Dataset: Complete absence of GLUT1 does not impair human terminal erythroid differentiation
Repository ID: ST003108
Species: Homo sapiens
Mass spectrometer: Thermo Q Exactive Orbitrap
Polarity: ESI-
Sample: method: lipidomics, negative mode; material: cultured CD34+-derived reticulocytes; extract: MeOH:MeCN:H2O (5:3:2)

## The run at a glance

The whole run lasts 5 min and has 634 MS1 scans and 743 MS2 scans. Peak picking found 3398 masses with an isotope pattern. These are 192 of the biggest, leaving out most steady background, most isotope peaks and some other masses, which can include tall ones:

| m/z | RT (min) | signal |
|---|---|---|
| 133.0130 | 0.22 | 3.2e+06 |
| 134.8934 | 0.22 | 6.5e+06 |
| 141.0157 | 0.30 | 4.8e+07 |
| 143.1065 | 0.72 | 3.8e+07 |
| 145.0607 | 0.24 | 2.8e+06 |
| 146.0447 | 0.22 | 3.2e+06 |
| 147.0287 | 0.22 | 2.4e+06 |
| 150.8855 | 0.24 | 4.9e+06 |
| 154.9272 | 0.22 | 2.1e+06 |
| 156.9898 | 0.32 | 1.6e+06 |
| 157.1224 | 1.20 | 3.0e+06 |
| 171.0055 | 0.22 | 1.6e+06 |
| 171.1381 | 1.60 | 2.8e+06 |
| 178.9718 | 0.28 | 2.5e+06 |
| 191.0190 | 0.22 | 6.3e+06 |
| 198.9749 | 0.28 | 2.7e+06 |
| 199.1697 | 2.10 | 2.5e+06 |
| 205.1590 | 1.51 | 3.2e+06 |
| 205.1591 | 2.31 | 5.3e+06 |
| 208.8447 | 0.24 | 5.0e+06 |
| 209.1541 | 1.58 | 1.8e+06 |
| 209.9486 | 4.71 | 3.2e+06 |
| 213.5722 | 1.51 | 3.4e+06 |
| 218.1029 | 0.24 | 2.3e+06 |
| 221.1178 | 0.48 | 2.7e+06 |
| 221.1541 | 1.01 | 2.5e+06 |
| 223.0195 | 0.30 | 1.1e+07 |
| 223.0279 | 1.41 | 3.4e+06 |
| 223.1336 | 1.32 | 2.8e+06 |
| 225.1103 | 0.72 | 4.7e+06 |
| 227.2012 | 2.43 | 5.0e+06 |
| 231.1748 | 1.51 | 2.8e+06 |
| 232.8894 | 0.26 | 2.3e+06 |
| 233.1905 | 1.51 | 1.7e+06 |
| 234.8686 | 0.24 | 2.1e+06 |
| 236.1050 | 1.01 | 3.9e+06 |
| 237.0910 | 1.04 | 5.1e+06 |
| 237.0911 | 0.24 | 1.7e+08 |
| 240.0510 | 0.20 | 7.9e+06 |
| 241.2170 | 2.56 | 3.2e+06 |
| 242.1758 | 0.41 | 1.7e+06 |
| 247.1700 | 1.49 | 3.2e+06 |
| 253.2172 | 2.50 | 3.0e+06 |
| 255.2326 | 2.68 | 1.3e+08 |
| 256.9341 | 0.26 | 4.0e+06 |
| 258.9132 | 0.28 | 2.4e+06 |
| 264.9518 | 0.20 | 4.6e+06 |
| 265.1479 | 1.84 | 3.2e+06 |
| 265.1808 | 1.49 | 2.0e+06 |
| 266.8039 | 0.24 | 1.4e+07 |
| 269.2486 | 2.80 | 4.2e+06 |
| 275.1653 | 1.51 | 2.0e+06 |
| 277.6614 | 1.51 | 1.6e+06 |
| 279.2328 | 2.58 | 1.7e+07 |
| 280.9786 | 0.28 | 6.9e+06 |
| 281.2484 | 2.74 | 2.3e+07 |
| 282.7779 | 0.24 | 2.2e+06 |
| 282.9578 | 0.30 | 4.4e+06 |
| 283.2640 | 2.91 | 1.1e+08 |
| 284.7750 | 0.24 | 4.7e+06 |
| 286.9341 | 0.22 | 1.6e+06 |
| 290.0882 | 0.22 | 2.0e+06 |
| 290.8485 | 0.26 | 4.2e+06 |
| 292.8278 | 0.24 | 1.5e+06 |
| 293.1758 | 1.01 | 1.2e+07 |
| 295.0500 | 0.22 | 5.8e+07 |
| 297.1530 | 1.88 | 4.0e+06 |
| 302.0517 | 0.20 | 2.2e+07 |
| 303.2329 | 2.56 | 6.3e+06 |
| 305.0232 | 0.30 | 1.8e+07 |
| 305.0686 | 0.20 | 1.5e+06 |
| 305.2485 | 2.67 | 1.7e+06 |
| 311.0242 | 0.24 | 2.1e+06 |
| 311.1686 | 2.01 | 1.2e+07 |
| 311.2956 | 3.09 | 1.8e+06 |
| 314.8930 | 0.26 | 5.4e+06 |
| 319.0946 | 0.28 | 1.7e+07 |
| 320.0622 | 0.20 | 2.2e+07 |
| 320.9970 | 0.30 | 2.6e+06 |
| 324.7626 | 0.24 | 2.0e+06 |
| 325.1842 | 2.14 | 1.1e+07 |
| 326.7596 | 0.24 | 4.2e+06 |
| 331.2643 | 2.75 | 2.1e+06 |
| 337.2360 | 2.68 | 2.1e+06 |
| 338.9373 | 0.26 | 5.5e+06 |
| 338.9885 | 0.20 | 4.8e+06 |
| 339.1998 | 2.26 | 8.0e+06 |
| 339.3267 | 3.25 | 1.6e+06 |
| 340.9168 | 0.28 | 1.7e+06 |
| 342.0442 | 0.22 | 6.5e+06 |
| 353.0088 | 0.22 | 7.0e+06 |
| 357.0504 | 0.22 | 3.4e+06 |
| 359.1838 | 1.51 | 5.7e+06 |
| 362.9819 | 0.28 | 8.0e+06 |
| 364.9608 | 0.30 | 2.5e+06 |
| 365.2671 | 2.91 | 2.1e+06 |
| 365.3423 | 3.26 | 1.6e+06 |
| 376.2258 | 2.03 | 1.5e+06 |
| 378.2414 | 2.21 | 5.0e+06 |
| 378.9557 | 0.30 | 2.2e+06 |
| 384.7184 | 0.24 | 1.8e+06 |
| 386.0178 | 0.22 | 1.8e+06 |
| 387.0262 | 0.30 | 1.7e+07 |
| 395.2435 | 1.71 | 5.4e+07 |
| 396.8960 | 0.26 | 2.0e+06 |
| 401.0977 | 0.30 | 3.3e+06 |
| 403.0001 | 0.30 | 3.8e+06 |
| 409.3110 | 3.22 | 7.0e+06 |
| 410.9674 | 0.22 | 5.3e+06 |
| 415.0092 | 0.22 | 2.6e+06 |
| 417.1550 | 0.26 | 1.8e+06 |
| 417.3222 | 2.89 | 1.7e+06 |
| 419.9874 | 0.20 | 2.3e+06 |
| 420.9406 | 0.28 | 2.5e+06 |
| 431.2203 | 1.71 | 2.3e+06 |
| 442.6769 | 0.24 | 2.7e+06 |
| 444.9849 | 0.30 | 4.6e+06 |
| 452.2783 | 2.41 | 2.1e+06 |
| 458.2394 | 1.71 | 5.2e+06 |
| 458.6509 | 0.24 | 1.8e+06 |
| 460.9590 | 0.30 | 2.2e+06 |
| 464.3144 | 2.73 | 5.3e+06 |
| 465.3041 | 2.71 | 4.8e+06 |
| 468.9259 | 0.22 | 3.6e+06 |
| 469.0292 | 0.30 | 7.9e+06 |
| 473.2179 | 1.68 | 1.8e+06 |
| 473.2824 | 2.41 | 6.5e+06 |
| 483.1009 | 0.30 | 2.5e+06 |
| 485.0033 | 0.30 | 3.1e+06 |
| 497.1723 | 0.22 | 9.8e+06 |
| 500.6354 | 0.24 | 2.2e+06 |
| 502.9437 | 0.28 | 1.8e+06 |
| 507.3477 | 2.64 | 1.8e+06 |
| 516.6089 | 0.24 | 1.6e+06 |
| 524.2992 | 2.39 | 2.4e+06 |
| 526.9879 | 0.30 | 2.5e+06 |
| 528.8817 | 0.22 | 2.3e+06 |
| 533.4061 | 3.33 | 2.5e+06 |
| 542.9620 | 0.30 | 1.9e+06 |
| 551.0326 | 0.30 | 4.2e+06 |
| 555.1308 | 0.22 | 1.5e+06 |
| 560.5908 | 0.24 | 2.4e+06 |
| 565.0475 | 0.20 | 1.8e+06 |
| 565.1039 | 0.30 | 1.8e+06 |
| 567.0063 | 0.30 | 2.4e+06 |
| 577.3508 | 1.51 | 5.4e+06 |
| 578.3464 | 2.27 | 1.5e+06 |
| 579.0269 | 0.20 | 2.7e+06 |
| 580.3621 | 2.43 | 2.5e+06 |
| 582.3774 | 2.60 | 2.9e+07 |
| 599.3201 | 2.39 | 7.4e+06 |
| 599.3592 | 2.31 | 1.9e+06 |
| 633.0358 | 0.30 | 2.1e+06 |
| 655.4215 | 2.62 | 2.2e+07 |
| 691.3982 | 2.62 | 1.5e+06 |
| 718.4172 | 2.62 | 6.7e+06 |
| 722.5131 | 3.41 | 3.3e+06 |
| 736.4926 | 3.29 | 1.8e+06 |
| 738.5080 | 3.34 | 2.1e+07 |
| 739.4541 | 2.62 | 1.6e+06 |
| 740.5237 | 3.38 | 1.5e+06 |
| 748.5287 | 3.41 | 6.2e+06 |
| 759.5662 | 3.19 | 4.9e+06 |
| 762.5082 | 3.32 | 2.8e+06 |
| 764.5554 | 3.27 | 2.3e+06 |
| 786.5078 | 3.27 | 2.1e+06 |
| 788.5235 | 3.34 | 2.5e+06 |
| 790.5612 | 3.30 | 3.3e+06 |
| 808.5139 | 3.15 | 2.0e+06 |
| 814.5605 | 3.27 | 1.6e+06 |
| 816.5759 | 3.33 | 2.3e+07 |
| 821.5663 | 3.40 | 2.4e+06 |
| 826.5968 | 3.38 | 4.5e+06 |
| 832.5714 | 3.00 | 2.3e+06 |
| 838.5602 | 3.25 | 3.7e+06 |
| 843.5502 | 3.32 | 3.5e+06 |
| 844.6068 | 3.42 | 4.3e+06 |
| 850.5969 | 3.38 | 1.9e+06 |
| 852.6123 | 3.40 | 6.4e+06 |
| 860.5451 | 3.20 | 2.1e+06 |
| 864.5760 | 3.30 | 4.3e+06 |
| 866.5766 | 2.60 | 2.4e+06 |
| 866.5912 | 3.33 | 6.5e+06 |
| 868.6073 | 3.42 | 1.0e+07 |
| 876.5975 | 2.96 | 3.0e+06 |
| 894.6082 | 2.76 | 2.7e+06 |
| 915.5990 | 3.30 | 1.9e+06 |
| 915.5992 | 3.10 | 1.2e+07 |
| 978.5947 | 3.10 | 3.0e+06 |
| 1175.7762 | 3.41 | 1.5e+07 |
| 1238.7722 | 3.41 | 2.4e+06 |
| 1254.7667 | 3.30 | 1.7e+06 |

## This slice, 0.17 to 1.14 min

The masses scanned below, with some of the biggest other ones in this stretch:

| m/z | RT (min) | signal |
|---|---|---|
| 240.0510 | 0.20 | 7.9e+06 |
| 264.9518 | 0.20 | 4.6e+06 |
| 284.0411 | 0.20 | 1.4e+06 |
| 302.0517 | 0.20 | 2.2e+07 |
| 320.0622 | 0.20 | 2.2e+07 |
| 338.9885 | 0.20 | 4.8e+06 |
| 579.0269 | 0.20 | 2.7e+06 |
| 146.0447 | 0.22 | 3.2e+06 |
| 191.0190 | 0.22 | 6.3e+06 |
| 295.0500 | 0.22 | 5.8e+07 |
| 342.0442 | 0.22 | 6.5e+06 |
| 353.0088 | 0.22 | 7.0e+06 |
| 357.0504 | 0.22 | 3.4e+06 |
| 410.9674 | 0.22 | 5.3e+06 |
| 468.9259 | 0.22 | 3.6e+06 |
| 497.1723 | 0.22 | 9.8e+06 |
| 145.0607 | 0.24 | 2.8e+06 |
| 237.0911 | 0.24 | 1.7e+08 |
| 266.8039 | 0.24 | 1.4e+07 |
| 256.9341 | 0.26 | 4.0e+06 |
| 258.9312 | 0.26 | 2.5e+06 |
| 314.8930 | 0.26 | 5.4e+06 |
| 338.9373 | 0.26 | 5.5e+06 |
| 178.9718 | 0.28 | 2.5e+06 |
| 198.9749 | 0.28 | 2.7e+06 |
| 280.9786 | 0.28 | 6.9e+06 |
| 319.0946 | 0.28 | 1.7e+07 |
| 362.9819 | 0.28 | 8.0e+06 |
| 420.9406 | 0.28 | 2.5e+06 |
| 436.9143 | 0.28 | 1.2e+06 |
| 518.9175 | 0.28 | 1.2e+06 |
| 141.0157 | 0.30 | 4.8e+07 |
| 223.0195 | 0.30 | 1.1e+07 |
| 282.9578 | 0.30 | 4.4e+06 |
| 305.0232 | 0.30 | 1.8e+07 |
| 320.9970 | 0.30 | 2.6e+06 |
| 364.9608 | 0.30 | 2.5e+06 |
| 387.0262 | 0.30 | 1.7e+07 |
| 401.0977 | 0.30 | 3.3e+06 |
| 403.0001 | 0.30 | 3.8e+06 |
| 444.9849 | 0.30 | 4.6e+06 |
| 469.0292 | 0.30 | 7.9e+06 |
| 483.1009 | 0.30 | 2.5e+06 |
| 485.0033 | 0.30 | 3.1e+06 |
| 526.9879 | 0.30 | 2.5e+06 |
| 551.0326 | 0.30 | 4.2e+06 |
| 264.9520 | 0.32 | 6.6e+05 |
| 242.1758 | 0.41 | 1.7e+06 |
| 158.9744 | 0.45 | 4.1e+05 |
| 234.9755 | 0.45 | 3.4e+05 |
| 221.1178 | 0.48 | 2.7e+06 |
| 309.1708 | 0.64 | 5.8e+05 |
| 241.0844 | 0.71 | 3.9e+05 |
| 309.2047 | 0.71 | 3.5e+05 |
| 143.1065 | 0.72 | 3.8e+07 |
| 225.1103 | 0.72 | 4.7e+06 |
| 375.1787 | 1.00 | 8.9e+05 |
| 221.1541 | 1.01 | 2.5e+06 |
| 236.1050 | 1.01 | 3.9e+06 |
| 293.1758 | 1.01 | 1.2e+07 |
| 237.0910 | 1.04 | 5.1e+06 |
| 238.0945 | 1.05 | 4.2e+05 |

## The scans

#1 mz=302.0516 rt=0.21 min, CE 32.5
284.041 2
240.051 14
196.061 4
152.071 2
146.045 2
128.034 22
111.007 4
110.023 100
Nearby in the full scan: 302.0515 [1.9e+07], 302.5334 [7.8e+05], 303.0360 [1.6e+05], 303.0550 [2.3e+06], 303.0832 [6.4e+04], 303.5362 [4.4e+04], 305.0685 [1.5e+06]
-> C11H12NO9-; most likely C11H13NO9 as [M-H]-. No structure assigned. Class: Carboxylic acids and derivatives.
Peaks:
  110.023 C5H4NO2-
  111.007 C5H3O3-
  128.034 C5H6NO3-
  196.061 C9H10NO4-
  240.051 C10H10NO6-
Structure candidates for C11H13NO9 [M-H]-, most likely first:
  O=C(O)CCC(C(=O)O)N1C(=O)CC(O)(CC(=O)O)C1=O: 0.12
  O=C(O)C=C(CC(=O)NC(CCC(=O)O)C(=O)O)C(=O)O (in silico): 0.11
  not listed: 0.77

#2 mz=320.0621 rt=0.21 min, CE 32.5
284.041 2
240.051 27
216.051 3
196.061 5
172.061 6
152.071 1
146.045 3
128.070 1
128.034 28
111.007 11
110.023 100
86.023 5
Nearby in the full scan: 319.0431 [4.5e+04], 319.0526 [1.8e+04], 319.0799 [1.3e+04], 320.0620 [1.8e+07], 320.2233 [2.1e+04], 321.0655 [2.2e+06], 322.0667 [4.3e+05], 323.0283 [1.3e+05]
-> C11H14NO10-; most likely C11H15NO10 as [M-H]-. No structure assigned. Class: Carboxylic acids and derivatives.
Peaks:
  110.023 C5H4NO2-
  111.007 C5H3O3-
  128.034 C5H6NO3-
  172.061 C7H10NO4-
  196.061 C9H10NO4-
  240.051 C10H10NO6-
Structure candidates for C11H15NO10 [M-H]-, most likely first:
  O=C(O)CCC(NC(=O)CC(O)(CC(=O)O)C(=O)O)C(=O)O: 0.47
  O=C(O)CCC(NC(=O)C(O)(CC(=O)O)CC(=O)O)C(=O)O: 0.30
  not listed: 0.23

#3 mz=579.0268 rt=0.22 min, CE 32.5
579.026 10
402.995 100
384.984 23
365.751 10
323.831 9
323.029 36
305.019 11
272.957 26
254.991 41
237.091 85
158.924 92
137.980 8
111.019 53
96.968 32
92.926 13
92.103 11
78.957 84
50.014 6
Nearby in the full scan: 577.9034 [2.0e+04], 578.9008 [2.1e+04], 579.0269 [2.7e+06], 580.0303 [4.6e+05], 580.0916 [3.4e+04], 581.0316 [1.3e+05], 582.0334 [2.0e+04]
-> C15H22N2O18P2, seen as [M-H]-. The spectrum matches Uridine 5'-diphosphoglucuronic acid, O=C(O)C1OC(OP(=O)(O)OP(=O)(O)OCC2OC(n3ccc(=O)[nH]c3=O)C(O)C2O)C(O)C(O)C1O (MSI level 2). Stereochemistry is not determined. Class: Nucleosides, nucleotides, and analogues > Pyrimidine nucleotides.
Peaks:
  96.968 H2O4P-
  111.019 C4H3N2O2-
  305.019 C7H15O9P2-
  323.029 C7H17O10P2-
  402.995 C14H13O10P2-
  579.026 precursor

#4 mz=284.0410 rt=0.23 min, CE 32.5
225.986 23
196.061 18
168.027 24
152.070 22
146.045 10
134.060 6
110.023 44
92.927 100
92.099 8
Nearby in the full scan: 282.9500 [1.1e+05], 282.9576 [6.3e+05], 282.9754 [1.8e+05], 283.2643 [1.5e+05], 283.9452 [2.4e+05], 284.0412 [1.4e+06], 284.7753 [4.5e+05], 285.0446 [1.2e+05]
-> Composition C11H10NO8-; not identified further. This ion alone may not settle the call. Much of the strong signal is not assigned to this ion.

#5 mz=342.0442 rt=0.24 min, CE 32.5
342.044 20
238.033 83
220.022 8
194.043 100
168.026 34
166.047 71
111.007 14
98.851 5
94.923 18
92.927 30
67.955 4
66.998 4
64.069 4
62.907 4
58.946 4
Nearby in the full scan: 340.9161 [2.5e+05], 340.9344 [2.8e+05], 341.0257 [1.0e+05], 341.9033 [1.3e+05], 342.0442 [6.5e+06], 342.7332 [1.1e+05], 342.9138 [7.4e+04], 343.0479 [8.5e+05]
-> Appears at about the same time as scan 2, and together they fit one molecule, C11H15NO10, as [M-H]- there and [M+Na-2H]- here. So this ion is probably C11H13NNaO10-.
Peaks:
  111.007 C5H3O3-
  166.047 C6H9NNaO3-
  168.026 C5H7NNaO4-
  194.043 C7H9NNaO4-
  220.022 C8H7NNaO5-
  342.044 precursor

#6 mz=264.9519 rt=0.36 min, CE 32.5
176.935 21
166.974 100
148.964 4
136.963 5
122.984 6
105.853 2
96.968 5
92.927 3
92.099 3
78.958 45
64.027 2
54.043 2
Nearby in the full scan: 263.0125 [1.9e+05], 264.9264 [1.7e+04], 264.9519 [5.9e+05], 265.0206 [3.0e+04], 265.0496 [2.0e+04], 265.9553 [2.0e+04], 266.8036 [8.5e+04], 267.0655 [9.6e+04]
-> Likely 2,3-Bisphosphoglyceric acid, O=C(O)C(COP(=O)(O)O)OP(=O)(O)O (C3H8O10P2, [M-H]-). Class: Organooxygen compounds.
Peaks:
  96.968 H2O4P- dihydrogen phosphate
  122.984 C2H4O4P-
  136.963 C2H2O5P-
  166.974 C3H4O6P-
  176.935 H3O7P2-
Structure candidates for C3H8O10P2 [M-H]-, most likely first:
  2,3-Bisphosphoglyceric acid, O=C(O)C(COP(=O)(O)O)OP(=O)(O)O: 0.81
  O=C(O)C(CO)OP(=O)(O)OP(=O)(O)O: 0.03
  not listed: 0.16

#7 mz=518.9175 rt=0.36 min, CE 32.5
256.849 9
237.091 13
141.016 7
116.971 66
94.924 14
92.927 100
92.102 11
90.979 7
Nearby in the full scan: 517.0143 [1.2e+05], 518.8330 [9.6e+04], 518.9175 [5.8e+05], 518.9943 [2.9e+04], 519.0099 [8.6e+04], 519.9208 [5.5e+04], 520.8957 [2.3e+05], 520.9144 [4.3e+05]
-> Likely inorganic or metal-containing ion.

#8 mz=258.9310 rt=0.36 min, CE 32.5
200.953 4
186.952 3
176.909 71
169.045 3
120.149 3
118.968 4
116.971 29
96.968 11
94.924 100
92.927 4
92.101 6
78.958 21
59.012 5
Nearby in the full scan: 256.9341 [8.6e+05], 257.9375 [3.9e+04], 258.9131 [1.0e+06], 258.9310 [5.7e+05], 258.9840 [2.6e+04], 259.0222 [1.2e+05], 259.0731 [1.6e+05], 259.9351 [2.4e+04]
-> Likely inorganic or metal-containing ion. The spectrum may be mixed.

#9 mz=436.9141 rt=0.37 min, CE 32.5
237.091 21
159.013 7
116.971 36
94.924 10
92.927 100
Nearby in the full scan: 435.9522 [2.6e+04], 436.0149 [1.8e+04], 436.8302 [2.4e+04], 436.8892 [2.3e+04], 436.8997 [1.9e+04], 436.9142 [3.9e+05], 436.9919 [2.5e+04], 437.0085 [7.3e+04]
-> Likely inorganic or metal-containing ion.

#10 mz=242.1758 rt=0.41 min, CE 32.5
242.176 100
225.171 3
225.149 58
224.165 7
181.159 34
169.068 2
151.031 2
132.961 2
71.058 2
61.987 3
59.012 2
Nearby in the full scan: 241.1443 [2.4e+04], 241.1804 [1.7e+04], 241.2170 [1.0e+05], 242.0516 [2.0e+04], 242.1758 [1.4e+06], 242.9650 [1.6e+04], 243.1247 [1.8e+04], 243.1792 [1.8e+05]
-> C13H24NO3-; most likely C13H25NO3 as [M-H]-. No structure assigned. Class: Fatty Acyls.
Peaks:
  181.159 C12H21O-
  224.165 C13H22NO2-
  225.149 C13H21O3-
  242.176 precursor
Structure candidates for C13H25NO3 [M-H]-, most likely first:
  13-amino-13-oxotridecanoic acid, NC(=O)CCCCCCCCCCCC(=O)O (in silico): 0.17
  not listed: 0.83

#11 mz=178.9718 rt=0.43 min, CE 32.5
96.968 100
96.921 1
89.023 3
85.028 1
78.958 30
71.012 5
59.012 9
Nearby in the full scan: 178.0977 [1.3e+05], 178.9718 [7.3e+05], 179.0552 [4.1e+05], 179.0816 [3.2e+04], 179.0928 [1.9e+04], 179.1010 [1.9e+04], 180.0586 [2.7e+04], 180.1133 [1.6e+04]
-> Probably not a sample metabolite as such: salt cluster ion, C2H5O6PNa-.

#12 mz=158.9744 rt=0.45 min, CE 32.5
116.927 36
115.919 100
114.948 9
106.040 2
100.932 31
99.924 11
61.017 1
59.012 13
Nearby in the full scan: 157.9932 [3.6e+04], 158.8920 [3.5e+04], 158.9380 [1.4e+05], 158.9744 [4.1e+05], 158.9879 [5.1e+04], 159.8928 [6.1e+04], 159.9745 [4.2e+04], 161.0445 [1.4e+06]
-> Likely inorganic or metal-containing ion.

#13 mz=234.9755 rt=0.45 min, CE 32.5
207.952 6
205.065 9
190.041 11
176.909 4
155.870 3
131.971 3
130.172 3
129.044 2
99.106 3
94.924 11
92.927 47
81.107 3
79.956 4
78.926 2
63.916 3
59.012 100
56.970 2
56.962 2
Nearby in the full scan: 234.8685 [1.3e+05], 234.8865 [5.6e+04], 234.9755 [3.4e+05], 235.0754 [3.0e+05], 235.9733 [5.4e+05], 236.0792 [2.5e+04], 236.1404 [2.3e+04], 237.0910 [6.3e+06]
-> Likely inorganic or metal-containing ion. The spectrum may be mixed.

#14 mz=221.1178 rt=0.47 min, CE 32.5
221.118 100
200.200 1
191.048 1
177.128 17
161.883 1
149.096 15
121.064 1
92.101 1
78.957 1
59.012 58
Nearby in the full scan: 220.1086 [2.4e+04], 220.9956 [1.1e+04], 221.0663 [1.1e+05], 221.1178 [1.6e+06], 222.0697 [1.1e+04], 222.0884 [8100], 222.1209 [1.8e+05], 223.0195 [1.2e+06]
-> C13H17O3-; most likely C13H18O3 as [M-H]-. No structure assigned.

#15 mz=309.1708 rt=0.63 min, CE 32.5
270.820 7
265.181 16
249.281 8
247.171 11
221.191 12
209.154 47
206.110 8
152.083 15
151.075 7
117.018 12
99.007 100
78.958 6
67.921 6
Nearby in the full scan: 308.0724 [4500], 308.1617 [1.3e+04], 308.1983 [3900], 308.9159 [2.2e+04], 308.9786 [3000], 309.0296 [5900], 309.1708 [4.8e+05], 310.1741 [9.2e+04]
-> Ion formula probably C17H25O5-. A better scan would help confirm this.
Peaks:
  99.007 C4H3O3-
  117.018 C4H5O4-
  151.075 C9H11O2-
  152.083 C9H12O2-•
  209.154 C13H21O2-
  221.191 C15H25O-

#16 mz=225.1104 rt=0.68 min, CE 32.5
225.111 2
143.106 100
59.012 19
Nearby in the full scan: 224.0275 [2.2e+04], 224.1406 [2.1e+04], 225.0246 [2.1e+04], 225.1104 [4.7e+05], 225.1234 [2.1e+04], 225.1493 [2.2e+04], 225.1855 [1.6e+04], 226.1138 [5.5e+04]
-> Ion formula probably C10H18NaO4-. This ion alone may not settle the call.
Peaks:
  143.106 C8H15O2-
  225.111 precursor

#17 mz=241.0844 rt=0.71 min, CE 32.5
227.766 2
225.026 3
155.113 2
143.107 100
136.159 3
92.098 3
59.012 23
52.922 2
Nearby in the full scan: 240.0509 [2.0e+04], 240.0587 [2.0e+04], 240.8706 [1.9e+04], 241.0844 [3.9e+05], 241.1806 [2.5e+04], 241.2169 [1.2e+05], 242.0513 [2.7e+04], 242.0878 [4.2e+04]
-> Mass differences fit H3PO4 to 143.107. Formula candidates: C8H18O6P- 0.74. If right, neutral C8H19O6P, [M-H]-.

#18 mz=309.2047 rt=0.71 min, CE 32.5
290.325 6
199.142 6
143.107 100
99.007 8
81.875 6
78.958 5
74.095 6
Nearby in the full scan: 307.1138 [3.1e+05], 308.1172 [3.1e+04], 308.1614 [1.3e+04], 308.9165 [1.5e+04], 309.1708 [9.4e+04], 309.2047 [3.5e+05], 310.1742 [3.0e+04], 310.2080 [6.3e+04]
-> No annotation.

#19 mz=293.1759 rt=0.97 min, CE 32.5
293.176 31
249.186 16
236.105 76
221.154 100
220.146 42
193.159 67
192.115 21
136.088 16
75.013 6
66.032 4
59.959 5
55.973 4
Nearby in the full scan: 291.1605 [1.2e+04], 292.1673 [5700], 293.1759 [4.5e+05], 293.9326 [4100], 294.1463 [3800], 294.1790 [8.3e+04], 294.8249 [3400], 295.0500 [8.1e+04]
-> The ion is best explained as C17H25O4-.
Peaks:
  136.088 C9H12O-•
  192.115 C12H16O2-•
  193.159 C13H21O-
  220.146 C14H20O2-•
  221.154 C14H21O2-
  236.105 C13H16O4-•
  293.176 precursor

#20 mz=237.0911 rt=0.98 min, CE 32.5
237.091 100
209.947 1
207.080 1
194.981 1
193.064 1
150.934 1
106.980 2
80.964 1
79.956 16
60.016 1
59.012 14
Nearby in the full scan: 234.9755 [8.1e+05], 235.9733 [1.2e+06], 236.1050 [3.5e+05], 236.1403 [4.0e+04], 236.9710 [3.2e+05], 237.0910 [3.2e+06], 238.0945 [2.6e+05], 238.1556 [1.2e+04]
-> Likely 4-(2-Hydroxyethyl)-1-piperazineethanesulfonic acid, O=S(=O)(O)CCN1CCN(CCO)CC1 (C8H18N2O4S, [M-H]-).

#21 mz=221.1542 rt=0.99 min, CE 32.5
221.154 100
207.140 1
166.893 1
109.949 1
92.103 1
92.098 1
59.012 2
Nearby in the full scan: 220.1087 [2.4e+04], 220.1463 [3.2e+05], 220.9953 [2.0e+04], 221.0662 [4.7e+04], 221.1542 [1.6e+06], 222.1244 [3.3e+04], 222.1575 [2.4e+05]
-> Comes out with scan 19, whose fragments include this mass, so it may be a piece broken off in the ion source. Going by this scan only: Composition C14H21O2-; not identified further. Possibly formed in the source.

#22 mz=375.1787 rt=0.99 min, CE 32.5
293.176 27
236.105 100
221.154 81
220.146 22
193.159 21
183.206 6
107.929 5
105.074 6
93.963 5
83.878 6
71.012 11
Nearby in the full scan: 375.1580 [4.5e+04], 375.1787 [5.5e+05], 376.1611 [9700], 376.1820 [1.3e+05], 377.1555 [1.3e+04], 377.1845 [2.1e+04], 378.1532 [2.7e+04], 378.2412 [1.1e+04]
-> No annotation.

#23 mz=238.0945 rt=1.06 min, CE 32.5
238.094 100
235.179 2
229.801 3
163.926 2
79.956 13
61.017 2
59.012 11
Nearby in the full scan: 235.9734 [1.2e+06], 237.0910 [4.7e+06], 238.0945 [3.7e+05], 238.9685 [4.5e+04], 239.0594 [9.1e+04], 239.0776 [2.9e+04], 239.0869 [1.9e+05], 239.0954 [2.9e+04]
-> Ion formula probably C8H17N2O4S-. What was isolated is the M+1 isotope of that ion.

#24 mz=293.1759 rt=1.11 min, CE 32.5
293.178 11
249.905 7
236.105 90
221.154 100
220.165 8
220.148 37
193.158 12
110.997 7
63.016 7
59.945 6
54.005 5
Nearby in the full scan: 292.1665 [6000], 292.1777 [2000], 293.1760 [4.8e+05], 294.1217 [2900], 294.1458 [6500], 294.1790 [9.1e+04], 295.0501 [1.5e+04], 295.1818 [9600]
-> C17H25O4-; most likely C17H26O4 as [M-H]-. No structure assigned.
Peaks:
  193.158 C13H21O-
  221.154 C14H21O2-
  236.105 C13H16O4-•
Structure candidates for C17H26O4 [M-H]-, most likely first:
  CC(C)(C)C1=CC(O)(CCC(=O)O)C=C(C(C)(C)C)C1=O: 0.31
  CCOC(=O)C1=CC(O)(C(C)(C)C)C(=O)C(C(C)(C)C)=C1: 0.04
  (3,5-ditert-butyl-4-hydroxyphenyl) 3-hydroxypropanoate, CC(C)(C)c1cc(OC(=O)CCO)cc(C(C)(C)C)c1O: 0.04
  not listed: 0.61

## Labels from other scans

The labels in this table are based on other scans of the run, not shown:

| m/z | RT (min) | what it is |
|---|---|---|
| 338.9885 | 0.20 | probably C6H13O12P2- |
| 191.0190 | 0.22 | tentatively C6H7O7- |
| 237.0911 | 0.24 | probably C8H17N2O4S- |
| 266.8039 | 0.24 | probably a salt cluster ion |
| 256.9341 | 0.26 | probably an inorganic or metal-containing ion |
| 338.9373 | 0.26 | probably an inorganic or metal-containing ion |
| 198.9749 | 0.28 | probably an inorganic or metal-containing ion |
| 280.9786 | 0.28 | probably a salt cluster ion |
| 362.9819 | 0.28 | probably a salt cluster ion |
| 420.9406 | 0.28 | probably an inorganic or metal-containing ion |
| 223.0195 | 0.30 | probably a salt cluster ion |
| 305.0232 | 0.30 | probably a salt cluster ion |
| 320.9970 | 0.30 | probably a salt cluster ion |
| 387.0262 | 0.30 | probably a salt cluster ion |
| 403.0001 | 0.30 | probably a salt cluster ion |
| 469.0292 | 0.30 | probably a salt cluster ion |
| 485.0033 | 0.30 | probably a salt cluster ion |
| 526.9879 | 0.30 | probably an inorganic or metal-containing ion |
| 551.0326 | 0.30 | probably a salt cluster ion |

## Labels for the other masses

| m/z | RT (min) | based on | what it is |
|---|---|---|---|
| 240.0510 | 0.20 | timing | probably an in-source fragment of the molecule that gives 320.0622 (C11H15NO10) |
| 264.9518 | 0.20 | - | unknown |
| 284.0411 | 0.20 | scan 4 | probably C11H10NO8- (the spectrum may be mixed) |
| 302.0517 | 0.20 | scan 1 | probably C11H13NO9 [M-H]- |
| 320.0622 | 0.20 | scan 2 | probably C11H15NO10 [M-H]- |
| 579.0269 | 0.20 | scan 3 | putatively Uridine 5'-diphosphoglucuronic acid or an isomer, C15H22N2O18P2 [M-H]- |
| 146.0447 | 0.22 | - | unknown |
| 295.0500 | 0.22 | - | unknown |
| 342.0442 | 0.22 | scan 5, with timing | probably [M+Na-2H]- of the molecule that gives 320.0622 (C11H15NO10) |
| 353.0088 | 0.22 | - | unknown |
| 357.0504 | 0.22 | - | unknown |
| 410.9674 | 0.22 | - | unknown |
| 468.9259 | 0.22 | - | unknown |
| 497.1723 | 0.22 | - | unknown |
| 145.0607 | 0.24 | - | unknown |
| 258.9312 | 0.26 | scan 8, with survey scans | probably an isotope peak of 256.9341 |
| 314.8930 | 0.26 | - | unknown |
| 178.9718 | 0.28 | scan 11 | probably a salt cluster ion |
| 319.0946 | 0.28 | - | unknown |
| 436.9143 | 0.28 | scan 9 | probably an inorganic or metal-containing ion |
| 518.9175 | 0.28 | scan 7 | probably an inorganic or metal-containing ion |
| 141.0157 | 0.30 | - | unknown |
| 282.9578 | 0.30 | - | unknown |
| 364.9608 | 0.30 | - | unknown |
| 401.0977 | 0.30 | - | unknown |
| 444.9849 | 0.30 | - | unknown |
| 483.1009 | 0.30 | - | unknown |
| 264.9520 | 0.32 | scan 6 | likely 2,3-Bisphosphoglyceric acid, C3H8O10P2 [M-H]- |
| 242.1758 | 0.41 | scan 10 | probably C13H25NO3 [M-H]- |
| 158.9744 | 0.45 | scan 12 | probably an inorganic or metal-containing ion |
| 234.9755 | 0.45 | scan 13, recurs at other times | probably an inorganic or metal-containing ion (perhaps background, or a peak's tail) |
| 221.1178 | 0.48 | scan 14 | probably C13H18O3 [M-H]- |
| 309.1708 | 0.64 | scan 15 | tentatively C17H25O5- |
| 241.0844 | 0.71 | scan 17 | unknown |
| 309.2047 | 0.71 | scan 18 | unknown |
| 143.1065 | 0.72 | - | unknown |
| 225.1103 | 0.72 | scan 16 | tentatively C10H18NaO4- |
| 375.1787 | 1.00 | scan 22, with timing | probably [M-H+CH3COONa]- of the molecule that gives 293.1758 (C17H26O4) |
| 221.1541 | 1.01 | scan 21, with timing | C14H21O2-, probably an in-source fragment of the molecule that gives 293.1758 (C17H26O4) |
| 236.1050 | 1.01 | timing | probably an in-source fragment of the molecule that gives 293.1758 (C17H26O4) |
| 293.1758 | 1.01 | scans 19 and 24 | probably C17H26O4 [M-H]- |
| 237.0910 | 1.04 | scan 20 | likely 4-(2-Hydroxyethyl)-1-piperazineethanesulfonic acid, C8H18N2O4S [M-H]-, usually a lab contaminant |
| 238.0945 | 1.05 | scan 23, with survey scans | probably an isotope peak of 237.0910 |

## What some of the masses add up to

- At 0.20 min, 3 masses probably come from one molecule, C11H15NO10: 320.0622 [M-H]-, 342.0442 [M+Na-2H]- and 240.0510 fragment.
- At 1.01 min, 4 masses probably come from one molecule, C17H26O4: 293.1758 [M-H]-, 375.1787 [M-H+CH3COONa]-, 221.1541 fragment and 236.1050 fragment.